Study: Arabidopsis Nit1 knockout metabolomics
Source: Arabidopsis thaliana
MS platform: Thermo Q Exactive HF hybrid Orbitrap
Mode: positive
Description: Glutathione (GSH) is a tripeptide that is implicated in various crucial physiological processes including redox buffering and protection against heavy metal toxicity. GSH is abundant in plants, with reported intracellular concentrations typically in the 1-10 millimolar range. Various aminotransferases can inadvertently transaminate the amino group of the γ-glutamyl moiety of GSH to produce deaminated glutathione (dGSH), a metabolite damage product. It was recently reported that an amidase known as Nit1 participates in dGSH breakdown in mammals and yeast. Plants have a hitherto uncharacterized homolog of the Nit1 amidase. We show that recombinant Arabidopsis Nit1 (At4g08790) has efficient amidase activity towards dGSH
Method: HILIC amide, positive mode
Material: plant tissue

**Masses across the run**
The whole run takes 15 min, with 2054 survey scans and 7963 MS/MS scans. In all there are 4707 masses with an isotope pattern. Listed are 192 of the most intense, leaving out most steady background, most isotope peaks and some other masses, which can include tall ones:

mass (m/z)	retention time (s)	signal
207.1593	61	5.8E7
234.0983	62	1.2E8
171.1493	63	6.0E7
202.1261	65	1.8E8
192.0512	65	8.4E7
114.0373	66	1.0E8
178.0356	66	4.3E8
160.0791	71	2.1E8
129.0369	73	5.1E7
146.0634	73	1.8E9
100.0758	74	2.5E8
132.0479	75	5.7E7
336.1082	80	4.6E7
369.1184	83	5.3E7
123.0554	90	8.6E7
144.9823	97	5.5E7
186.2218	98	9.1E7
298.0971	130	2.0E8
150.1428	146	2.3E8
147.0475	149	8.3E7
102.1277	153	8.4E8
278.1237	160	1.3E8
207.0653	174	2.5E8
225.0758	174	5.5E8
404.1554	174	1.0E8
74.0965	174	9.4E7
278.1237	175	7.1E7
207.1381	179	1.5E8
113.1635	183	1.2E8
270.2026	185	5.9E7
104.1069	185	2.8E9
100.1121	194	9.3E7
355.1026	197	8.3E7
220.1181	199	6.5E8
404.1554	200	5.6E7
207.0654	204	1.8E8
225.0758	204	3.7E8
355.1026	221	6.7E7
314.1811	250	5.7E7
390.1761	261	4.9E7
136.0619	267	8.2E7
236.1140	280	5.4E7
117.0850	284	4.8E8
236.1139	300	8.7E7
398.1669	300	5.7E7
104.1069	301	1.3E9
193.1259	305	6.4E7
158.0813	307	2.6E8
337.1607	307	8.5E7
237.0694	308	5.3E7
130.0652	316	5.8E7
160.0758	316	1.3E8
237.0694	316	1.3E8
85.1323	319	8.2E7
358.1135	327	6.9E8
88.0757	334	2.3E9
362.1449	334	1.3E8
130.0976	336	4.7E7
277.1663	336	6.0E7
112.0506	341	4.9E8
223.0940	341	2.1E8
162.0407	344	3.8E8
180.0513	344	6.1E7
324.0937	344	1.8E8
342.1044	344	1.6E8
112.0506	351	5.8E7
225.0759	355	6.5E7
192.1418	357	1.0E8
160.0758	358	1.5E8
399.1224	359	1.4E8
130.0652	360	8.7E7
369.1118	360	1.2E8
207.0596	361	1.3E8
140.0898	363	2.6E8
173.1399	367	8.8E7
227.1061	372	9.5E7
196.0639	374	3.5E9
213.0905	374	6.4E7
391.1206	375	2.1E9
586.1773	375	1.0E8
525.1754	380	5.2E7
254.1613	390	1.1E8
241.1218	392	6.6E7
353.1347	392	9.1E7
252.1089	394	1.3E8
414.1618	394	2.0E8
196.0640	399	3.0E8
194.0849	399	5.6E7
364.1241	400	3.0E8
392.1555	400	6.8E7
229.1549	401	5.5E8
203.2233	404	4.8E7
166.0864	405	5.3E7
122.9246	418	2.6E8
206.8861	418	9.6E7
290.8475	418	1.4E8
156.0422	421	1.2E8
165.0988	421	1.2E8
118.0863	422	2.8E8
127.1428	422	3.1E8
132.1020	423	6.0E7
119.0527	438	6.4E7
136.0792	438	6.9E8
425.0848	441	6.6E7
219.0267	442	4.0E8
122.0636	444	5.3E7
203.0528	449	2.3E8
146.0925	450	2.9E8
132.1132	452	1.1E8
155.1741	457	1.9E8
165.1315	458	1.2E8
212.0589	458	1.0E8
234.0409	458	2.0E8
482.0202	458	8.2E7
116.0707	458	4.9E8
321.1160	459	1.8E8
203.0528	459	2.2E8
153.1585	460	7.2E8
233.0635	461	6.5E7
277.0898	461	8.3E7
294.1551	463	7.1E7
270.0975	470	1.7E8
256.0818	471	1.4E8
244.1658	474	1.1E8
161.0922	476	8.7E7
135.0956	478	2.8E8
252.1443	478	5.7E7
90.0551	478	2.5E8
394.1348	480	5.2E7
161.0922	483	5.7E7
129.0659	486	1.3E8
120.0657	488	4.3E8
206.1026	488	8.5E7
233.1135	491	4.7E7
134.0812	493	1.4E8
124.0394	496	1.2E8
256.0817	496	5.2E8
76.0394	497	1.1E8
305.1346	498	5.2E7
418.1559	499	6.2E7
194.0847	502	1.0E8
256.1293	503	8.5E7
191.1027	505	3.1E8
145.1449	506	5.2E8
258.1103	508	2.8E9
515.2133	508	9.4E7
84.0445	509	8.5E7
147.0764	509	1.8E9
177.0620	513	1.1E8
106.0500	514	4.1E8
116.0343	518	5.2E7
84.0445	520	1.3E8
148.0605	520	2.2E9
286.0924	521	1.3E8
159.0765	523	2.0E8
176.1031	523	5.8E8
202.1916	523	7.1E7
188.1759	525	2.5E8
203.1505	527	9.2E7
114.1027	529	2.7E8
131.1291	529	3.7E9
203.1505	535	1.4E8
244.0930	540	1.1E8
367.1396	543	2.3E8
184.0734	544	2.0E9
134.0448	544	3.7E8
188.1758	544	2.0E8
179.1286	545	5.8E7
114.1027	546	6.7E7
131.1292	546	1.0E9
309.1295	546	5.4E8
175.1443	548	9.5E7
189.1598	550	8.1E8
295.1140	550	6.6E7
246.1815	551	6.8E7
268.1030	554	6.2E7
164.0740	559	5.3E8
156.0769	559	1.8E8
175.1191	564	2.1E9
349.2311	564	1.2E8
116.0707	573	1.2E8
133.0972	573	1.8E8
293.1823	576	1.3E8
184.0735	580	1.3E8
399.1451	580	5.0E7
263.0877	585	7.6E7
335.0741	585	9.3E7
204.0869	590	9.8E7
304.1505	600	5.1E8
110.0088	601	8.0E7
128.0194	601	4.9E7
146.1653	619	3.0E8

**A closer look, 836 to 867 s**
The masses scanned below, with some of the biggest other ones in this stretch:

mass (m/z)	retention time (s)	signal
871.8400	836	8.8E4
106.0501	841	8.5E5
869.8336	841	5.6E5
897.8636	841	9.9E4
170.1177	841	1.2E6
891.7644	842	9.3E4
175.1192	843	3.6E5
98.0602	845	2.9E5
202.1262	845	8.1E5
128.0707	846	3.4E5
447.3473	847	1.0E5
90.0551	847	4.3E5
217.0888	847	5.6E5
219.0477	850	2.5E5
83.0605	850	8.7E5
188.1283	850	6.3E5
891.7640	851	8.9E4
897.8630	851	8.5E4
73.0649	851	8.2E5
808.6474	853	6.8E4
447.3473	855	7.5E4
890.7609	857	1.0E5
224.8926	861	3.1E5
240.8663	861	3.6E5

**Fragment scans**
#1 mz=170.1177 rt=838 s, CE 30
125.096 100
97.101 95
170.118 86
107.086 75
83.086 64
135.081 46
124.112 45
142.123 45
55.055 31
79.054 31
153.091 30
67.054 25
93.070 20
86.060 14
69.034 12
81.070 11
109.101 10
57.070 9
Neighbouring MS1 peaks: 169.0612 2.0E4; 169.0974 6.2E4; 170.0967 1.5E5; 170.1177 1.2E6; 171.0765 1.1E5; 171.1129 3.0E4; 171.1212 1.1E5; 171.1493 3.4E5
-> The ion is C9H16NO2+. Estimated probability 1.00.
Assigned peaks:
  170.118: C9H16NO2+ (precursor)
  153.091: C9H13O2+ (loss of NH3)
  142.123: C8H16NO+ (loss of CO)
  135.081: C9H11O+ (loss of H2O + NH3)
  125.096: C8H13O+ (loss of CH3NO)
  124.112: C8H14N+ (loss of CH2O2)
  109.101: C8H13+ (loss of CH3NO2)
  107.086: C8H11+ (loss of CH5NO2)
  97.101: C7H13+ (loss of C2H3NO2)
  93.070: C7H9+ (loss of C2H7NO2)
  86.060: C4H8NO+ (loss of C5H8O)
  83.086: C6H11+ (loss of C3H5NO2)
  81.070: C6H9+ (loss of C3H7NO2)
  79.054: C6H7+ (loss of C3H9NO2)
  69.034: C4H5O+ (loss of C5H11NO)
  67.054: C5H7+ (loss of C4H9NO2)
  57.070: C4H9+ (loss of C5H7NO2)
  55.055: C4H7+ (loss of C5H9NO2)

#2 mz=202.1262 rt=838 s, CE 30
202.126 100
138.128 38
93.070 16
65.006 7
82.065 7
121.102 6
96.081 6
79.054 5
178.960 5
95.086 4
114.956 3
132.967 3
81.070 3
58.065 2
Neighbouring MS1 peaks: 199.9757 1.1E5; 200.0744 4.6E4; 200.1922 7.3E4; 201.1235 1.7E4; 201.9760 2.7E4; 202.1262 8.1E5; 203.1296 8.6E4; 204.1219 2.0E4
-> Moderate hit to 9-methanesulfinylnonanenitrile, CS(=O)CCCCCCCCC#N; C10H19NOS as [M+H]+. The formula is firmer than the structure.
Assigned peaks:
  202.126: C10H20NOS+ (precursor)
  138.128: C9H16N+ (loss of CH4OS)
  121.102: C9H13+
  96.081: C6H10N+ (loss of C4H10OS)
  95.086: C7H11+ (loss of C3H9NOS)
  93.070: C7H9+
  82.065: C5H8N+ (loss of C5H12OS)
  81.070: C6H9+ (loss of C4H11NOS)
  79.054: C6H7+

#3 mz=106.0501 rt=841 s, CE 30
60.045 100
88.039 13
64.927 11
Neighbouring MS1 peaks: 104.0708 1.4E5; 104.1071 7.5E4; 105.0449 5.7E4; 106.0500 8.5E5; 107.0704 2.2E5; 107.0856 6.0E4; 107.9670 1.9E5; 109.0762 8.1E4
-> The ion is C3H8NO3+. Estimated probability 1.00.
Assigned peaks:
  88.039: C3H6NO2+ (loss of H2O)
  60.045: C2H6NO+ (loss of CH2O2)

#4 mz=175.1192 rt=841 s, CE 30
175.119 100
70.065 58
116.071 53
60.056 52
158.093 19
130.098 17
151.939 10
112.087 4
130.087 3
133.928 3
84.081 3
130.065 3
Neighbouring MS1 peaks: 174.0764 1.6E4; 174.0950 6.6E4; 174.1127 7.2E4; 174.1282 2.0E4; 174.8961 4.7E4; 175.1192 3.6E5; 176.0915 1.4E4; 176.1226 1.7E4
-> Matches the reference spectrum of Arginine. Formula C6H14N4O2, ion [M+H]+, structure NC(N)=NCCCC(N)C(=O)O.
Assigned peaks:
  175.119: C6H15N4O2+ (precursor)
  158.093: C6H12N3O2+ (loss of NH3)
  130.098: C5H12N3O+ (loss of CH3NO)
  116.071: C5H10NO2+ (loss of CH5N3)
  112.087: C5H10N3+ (loss of CH5NO2)
  70.065: C4H8N+ (loss of C2H7N3O2)

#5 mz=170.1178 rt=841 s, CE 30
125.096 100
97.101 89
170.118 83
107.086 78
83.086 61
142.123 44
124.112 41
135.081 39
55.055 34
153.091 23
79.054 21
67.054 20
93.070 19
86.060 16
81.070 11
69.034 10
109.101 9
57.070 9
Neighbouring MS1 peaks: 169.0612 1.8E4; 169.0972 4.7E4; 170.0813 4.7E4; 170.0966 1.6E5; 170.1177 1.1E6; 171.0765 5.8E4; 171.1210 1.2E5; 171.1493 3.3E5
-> The ion is C9H16NO2+. Estimated probability 1.00.
Assigned peaks:
  170.118: C9H16NO2+ (precursor)
  153.091: C9H13O2+ (loss of NH3)
  142.123: C8H16NO+ (loss of CO)
  135.081: C9H11O+ (loss of H2O + NH3)
  125.096: C8H13O+ (loss of CH3NO)
  124.112: C8H14N+ (loss of CH2O2)
  109.101: C8H13+ (loss of CH3NO2)
  107.086: C8H11+ (loss of CH5NO2)
  97.101: C7H13+ (loss of C2H3NO2)
  93.070: C7H9+ (loss of C2H7NO2)
  86.060: C4H8NO+ (loss of C5H8O)
  83.086: C6H11+ (loss of C3H5NO2)
  81.070: C6H9+ (loss of C3H7NO2)
  79.054: C6H7+ (loss of C3H9NO2)
  69.034: C4H5O+ (loss of C5H11NO)
  67.054: C5H7+ (loss of C4H9NO2)
  57.070: C4H9+ (loss of C5H7NO2)
  55.055: C4H7+ (loss of C5H9NO2)

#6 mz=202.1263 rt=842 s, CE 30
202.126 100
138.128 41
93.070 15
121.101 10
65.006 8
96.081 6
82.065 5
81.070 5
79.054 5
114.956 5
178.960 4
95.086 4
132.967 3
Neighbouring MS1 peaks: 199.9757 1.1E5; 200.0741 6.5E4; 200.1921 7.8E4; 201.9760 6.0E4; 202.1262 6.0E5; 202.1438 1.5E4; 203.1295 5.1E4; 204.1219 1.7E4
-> C10H19NOS, [M+H]+: 9-methanesulfinylnonanenitrile or an isomer (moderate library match). CS(=O)CCCCCCCCC#N.
Assigned peaks:
  202.126: C10H20NOS+ (precursor)
  138.128: C9H16N+ (loss of CH4OS)
  121.101: C9H13+
  96.081: C6H10N+ (loss of C4H10OS)
  95.086: C7H11+ (loss of C3H9NOS)
  93.070: C7H9+
  82.065: C5H8N+ (loss of C5H12OS)
  81.070: C6H9+ (loss of C4H11NOS)
  79.054: C6H7+

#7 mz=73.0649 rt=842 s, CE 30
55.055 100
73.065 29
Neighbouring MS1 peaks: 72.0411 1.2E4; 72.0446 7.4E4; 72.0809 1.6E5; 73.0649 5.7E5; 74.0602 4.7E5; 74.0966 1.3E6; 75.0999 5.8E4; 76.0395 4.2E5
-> Ion C4H9O+, likely [M+H]+ of C4H8O; structure open. Estimated probability 0.95.
Candidates for C4H8O [M+H]+, with the chance of each:
  0.47 Butanone, CCC(C)=O
  0.11 2-methylpropanal, CC(C)C=O
  0.42 something else
Assigned peaks:
  73.065: C4H9O+ (precursor)
  55.055: C4H7+ (loss of H2O)

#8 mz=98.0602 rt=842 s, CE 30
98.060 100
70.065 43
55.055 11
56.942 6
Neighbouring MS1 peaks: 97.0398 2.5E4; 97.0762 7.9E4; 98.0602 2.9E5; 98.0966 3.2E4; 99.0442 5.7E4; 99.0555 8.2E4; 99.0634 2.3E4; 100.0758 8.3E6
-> The ion is C5H8NO+. May be an in-source fragment. Estimated probability 1.00.
Assigned peaks:
  98.060: C5H8NO+ (precursor)
  70.065: C4H8N+ (loss of CO)
  55.055: C4H7+ (loss of HNCO)

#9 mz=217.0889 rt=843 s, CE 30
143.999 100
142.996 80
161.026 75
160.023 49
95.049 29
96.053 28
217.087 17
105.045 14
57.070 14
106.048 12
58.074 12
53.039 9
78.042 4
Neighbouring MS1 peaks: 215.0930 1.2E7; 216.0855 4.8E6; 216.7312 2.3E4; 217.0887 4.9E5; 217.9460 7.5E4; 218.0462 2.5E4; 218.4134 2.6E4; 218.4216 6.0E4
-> Reads as magnesium adduct ion (MgC4H16N3O4Na+). Estimated probability 0.55.

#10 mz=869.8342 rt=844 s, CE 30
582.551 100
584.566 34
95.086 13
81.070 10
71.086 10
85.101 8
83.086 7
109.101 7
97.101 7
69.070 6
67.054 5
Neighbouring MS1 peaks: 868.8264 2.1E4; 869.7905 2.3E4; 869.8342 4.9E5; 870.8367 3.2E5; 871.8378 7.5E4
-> Low-mass fragments fit 109.101 C8H13+, 97.101 C7H13+, 95.086 C7H11+, 85.101 C6H13+, 83.086 C6H11+, 81.070 C6H9+, 71.086 C5H11+, 69.070 C5H9+, 67.054 C5H7+. No confident formula. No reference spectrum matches.

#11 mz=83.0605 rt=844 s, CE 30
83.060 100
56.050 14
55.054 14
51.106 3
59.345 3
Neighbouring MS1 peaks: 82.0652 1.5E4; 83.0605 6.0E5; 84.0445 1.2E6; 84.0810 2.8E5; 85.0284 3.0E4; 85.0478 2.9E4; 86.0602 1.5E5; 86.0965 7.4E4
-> Ion C4H7N2+, likely [M+H]+ of C4H6N2; structure open.

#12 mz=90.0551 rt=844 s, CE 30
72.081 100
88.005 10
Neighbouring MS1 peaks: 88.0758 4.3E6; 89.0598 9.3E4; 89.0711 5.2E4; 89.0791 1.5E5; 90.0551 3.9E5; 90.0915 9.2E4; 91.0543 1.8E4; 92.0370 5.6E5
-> The ion is C3H8NO2+. Some main peaks are unassigned, so the spectrum may be mixed.

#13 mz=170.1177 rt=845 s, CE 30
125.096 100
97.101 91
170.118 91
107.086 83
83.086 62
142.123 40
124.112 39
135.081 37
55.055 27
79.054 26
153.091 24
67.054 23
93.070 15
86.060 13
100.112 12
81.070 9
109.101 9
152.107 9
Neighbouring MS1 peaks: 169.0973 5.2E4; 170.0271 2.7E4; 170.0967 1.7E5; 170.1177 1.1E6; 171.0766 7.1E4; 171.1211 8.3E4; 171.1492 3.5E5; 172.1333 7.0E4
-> The ion is C9H16NO2+. Estimated probability 1.00.
Assigned peaks:
  170.118: C9H16NO2+ (precursor)
  153.091: C9H13O2+ (loss of NH3)
  152.107: C9H14NO+ (loss of H2O)
  142.123: C8H16NO+ (loss of CO)
  135.081: C9H11O+ (loss of H2O + NH3)
  125.096: C8H13O+ (loss of CH3NO)
  124.112: C8H14N+ (loss of CH2O2)
  109.101: C8H13+ (loss of CH3NO2)
  107.086: C8H11+ (loss of CH5NO2)
  100.112: C6H14N+ (loss of C3H2O2)
  97.101: C7H13+ (loss of C2H3NO2)
  93.070: C7H9+ (loss of C2H7NO2)
  86.060: C4H8NO+ (loss of C5H8O)
  83.086: C6H11+ (loss of C3H5NO2)
  81.070: C6H9+ (loss of C3H7NO2)
  79.054: C6H7+ (loss of C3H9NO2)
  67.054: C5H7+ (loss of C4H9NO2)
  55.055: C4H7+ (loss of C5H9NO2)

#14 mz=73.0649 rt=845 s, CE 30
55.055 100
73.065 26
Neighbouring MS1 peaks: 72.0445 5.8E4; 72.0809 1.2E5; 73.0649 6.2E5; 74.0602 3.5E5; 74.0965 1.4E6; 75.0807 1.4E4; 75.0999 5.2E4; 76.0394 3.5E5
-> Ion C4H9O+, likely [M+H]+ of C4H8O; structure open. Estimated probability 0.95.
Candidates for C4H8O [M+H]+, with the chance of each:
  0.47 Butanone, CCC(C)=O
  0.11 2-methylpropanal, CC(C)C=O
  0.42 something else
Assigned peaks:
  73.065: C4H9O+ (precursor)
  55.055: C4H7+ (loss of H2O)

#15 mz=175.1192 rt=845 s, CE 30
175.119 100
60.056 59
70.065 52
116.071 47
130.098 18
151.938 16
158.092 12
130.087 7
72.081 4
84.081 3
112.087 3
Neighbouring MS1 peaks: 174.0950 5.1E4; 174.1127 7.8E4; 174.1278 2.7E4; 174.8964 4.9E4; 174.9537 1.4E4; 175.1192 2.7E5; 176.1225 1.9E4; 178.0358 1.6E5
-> Neutral formula C6H14N4O2 ([M+H]+); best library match Arginine, SMILES NC(N)=NCCCC(N)C(=O)O.
Assigned peaks:
  175.119: C6H15N4O2+ (precursor)
  158.092: C6H12N3O2+ (loss of NH3)
  130.098: C5H12N3O+ (loss of CH3NO)
  116.071: C5H10NO2+ (loss of CH5N3)
  112.087: C5H10N3+ (loss of CH5NO2)
  72.081: C4H10N+ (loss of C2H5N3O2)
  70.065: C4H8N+ (loss of C2H7N3O2)

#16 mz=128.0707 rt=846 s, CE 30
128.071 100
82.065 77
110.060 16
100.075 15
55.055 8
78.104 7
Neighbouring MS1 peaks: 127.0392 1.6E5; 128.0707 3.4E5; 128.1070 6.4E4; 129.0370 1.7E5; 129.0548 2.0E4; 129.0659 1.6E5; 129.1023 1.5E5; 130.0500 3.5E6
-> The ion is C6H10NO2+. Estimated probability 1.00.
Assigned peaks:
  128.071: C6H10NO2+ (precursor)
  110.060: C6H8NO+ (loss of H2O)
  100.075: C5H10NO+ (loss of CO)
  82.065: C5H8N+ (loss of CH2O2)
  55.055: C4H7+ (loss of C2H3NO2)

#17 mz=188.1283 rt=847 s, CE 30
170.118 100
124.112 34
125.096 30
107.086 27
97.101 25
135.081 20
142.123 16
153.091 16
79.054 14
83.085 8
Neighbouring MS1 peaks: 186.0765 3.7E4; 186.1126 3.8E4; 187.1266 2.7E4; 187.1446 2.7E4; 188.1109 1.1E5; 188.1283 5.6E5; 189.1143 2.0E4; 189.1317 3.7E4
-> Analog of Azelaic acid (O=C(O)CCCCCCCC(=O)O); mass difference -0.9840, +HN -O. Formula C9H17NO3, [M+H]+. The link is tentative.
Assigned peaks:
  170.118: C9H16NO2+ (loss of H2O)
  153.091: C9H13O2+ (loss of H2O + NH3)
  142.123: C8H16NO+ (loss of CH2O2)
  135.081: C9H11O+ (loss of 2 H2O + NH3)
  125.096: C8H13O+ (loss of CH5NO2)
  124.112: C8H14N+ (loss of CH2O2 + H2O)
  107.086: C8H11+
  97.101: C7H13+ (loss of C2H5NO3)
  83.085: C6H11+ (loss of C3H7NO3)
  79.054: C6H7+

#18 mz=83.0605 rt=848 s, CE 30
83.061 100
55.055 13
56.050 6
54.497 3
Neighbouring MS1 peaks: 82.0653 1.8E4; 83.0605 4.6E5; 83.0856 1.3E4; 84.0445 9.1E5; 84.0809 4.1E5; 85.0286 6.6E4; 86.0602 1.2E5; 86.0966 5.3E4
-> Ion C4H7N2+, likely [M+H]+ of C4H6N2; structure open.

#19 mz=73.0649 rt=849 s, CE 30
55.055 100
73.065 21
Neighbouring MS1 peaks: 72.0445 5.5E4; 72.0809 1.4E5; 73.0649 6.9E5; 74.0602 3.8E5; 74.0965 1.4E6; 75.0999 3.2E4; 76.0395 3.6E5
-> The ion is C4H9O+. Estimated probability 1.00.
Candidates for C4H8O [M+H]+, with the chance of each:
  0.16 2-methylpropanal, CC(C)C=O
  0.09 Butanone, CCC(C)=O
  0.04 Butanal, CCCC=O
  0.71 something else
Assigned peaks:
  73.065: C4H9O+ (precursor)
  55.055: C4H7+ (loss of H2O)

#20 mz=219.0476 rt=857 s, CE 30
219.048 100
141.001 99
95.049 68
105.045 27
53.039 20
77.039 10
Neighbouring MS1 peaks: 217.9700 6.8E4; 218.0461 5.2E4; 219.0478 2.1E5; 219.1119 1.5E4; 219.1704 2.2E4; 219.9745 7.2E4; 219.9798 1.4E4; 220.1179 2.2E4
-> [M+H]+ of C12H10O2S, probably Diphenylsulfone, O=S(=O)(c1ccccc1)c1ccccc1. Estimated probability 0.90.
Candidates for C12H10O2S [M+H]+, with the chance of each:
  0.90 Diphenylsulfone, O=S(=O)(c1ccccc1)c1ccccc1
  0.10 something else
Assigned peaks:
  219.048: C12H11O2S+ (precursor)
  141.001: C6H5O2S+ (loss of C6H6)
  95.049: C6H7O+ (loss of C6H4OS)
  77.039: C6H5+ phenyl
  53.039: C4H5+ (loss of C8H6O2S)

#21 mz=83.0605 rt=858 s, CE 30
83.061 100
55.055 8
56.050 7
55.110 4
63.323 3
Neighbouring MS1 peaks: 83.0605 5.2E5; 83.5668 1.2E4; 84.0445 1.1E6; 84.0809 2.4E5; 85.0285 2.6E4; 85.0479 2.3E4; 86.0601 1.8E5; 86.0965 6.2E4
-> Ion C4H7N2+, likely [M+H]+ of C4H6N2; structure open.

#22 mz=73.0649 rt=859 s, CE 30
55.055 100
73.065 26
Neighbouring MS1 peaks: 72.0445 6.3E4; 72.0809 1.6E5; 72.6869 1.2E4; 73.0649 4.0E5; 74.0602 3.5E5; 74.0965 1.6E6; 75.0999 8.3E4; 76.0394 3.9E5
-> The ion is C4H9O+. Estimated probability 1.00.
Candidates for C4H8O [M+H]+, with the chance of each:
  0.14 2-methylpropanal, CC(C)C=O
  0.07 Butanone, CCC(C)=O
  0.03 Butanal, CCCC=O
  0.76 something else
Assigned peaks:
  73.065: C4H9O+ (precursor)
  55.055: C4H7+ (loss of H2O)

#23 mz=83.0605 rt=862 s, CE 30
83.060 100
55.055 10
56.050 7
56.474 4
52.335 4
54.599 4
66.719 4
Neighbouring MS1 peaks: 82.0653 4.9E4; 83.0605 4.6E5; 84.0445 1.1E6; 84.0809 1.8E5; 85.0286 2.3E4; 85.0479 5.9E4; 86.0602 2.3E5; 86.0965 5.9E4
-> Ion C4H7N2+, likely [M+H]+ of C4H6N2; structure open.

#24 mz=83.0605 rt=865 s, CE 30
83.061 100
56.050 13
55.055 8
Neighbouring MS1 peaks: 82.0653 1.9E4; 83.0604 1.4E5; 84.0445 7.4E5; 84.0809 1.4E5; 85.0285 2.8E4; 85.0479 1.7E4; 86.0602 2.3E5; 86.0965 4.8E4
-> Ion C4H7N2+, likely [M+H]+ of C4H6N2; structure open. Estimated probability 0.93.
Candidates for C4H6N2 [M+H]+, with the chance of each:
  0.21 Fomepizole, Cc1cn[nH]c1
  0.05 4-methylimidazole, Cc1cnc[nH]1
  0.04 N-methylpyrazole, Cn1cccn1
  0.03 5-methyl-1H-pyrazole, Cc1ccn[nH]1
  0.03 1-Methylimidazole, Cn1ccnc1
  0.64 something else
Assigned peaks:
  83.061: C4H7N2+ (precursor)
  56.050: C3H6N+ (loss of HCN)

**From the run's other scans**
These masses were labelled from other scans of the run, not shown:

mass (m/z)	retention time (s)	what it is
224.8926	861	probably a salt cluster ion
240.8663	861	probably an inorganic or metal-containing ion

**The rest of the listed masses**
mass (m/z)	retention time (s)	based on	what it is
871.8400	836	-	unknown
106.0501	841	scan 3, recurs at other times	C3H8NO3+ (perhaps background, or a peak's tail)
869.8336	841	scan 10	unknown
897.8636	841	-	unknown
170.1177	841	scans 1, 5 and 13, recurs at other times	C9H16NO2+ (perhaps background, or a peak's tail)
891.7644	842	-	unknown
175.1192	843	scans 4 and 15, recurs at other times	putatively Arginine, C6H14N4O2 [M+H]+ (perhaps background, or a peak's tail)
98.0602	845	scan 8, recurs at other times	C5H8NO+ (perhaps background, or a peak's tail)
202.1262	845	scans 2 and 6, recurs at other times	tentatively 9-methanesulfinylnonanenitrile or an isomer, C10H19NOS [M+H]+ (perhaps background, or a peak's tail)
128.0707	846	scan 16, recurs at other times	C6H10NO2+ (perhaps background, or a peak's tail)
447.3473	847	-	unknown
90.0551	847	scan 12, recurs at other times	probably C3H8NO2+ (the spectrum may be mixed) (perhaps background, or a peak's tail)
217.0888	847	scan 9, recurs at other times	probably a magnesium adduct ion (perhaps background, or a peak's tail)
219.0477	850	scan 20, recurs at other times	likely Diphenylsulfone, C12H10O2S [M+H]+, usually a lab contaminant (perhaps background, or a peak's tail)
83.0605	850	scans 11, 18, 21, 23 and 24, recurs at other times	probably C4H6N2 [M+H]+ (perhaps background, or a peak's tail)
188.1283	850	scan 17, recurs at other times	probably C9H17NO3 [M+H]+ (perhaps background, or a peak's tail)
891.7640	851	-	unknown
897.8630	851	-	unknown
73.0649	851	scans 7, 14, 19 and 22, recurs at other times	probably C4H8O [M+H]+ (perhaps background, or a peak's tail)
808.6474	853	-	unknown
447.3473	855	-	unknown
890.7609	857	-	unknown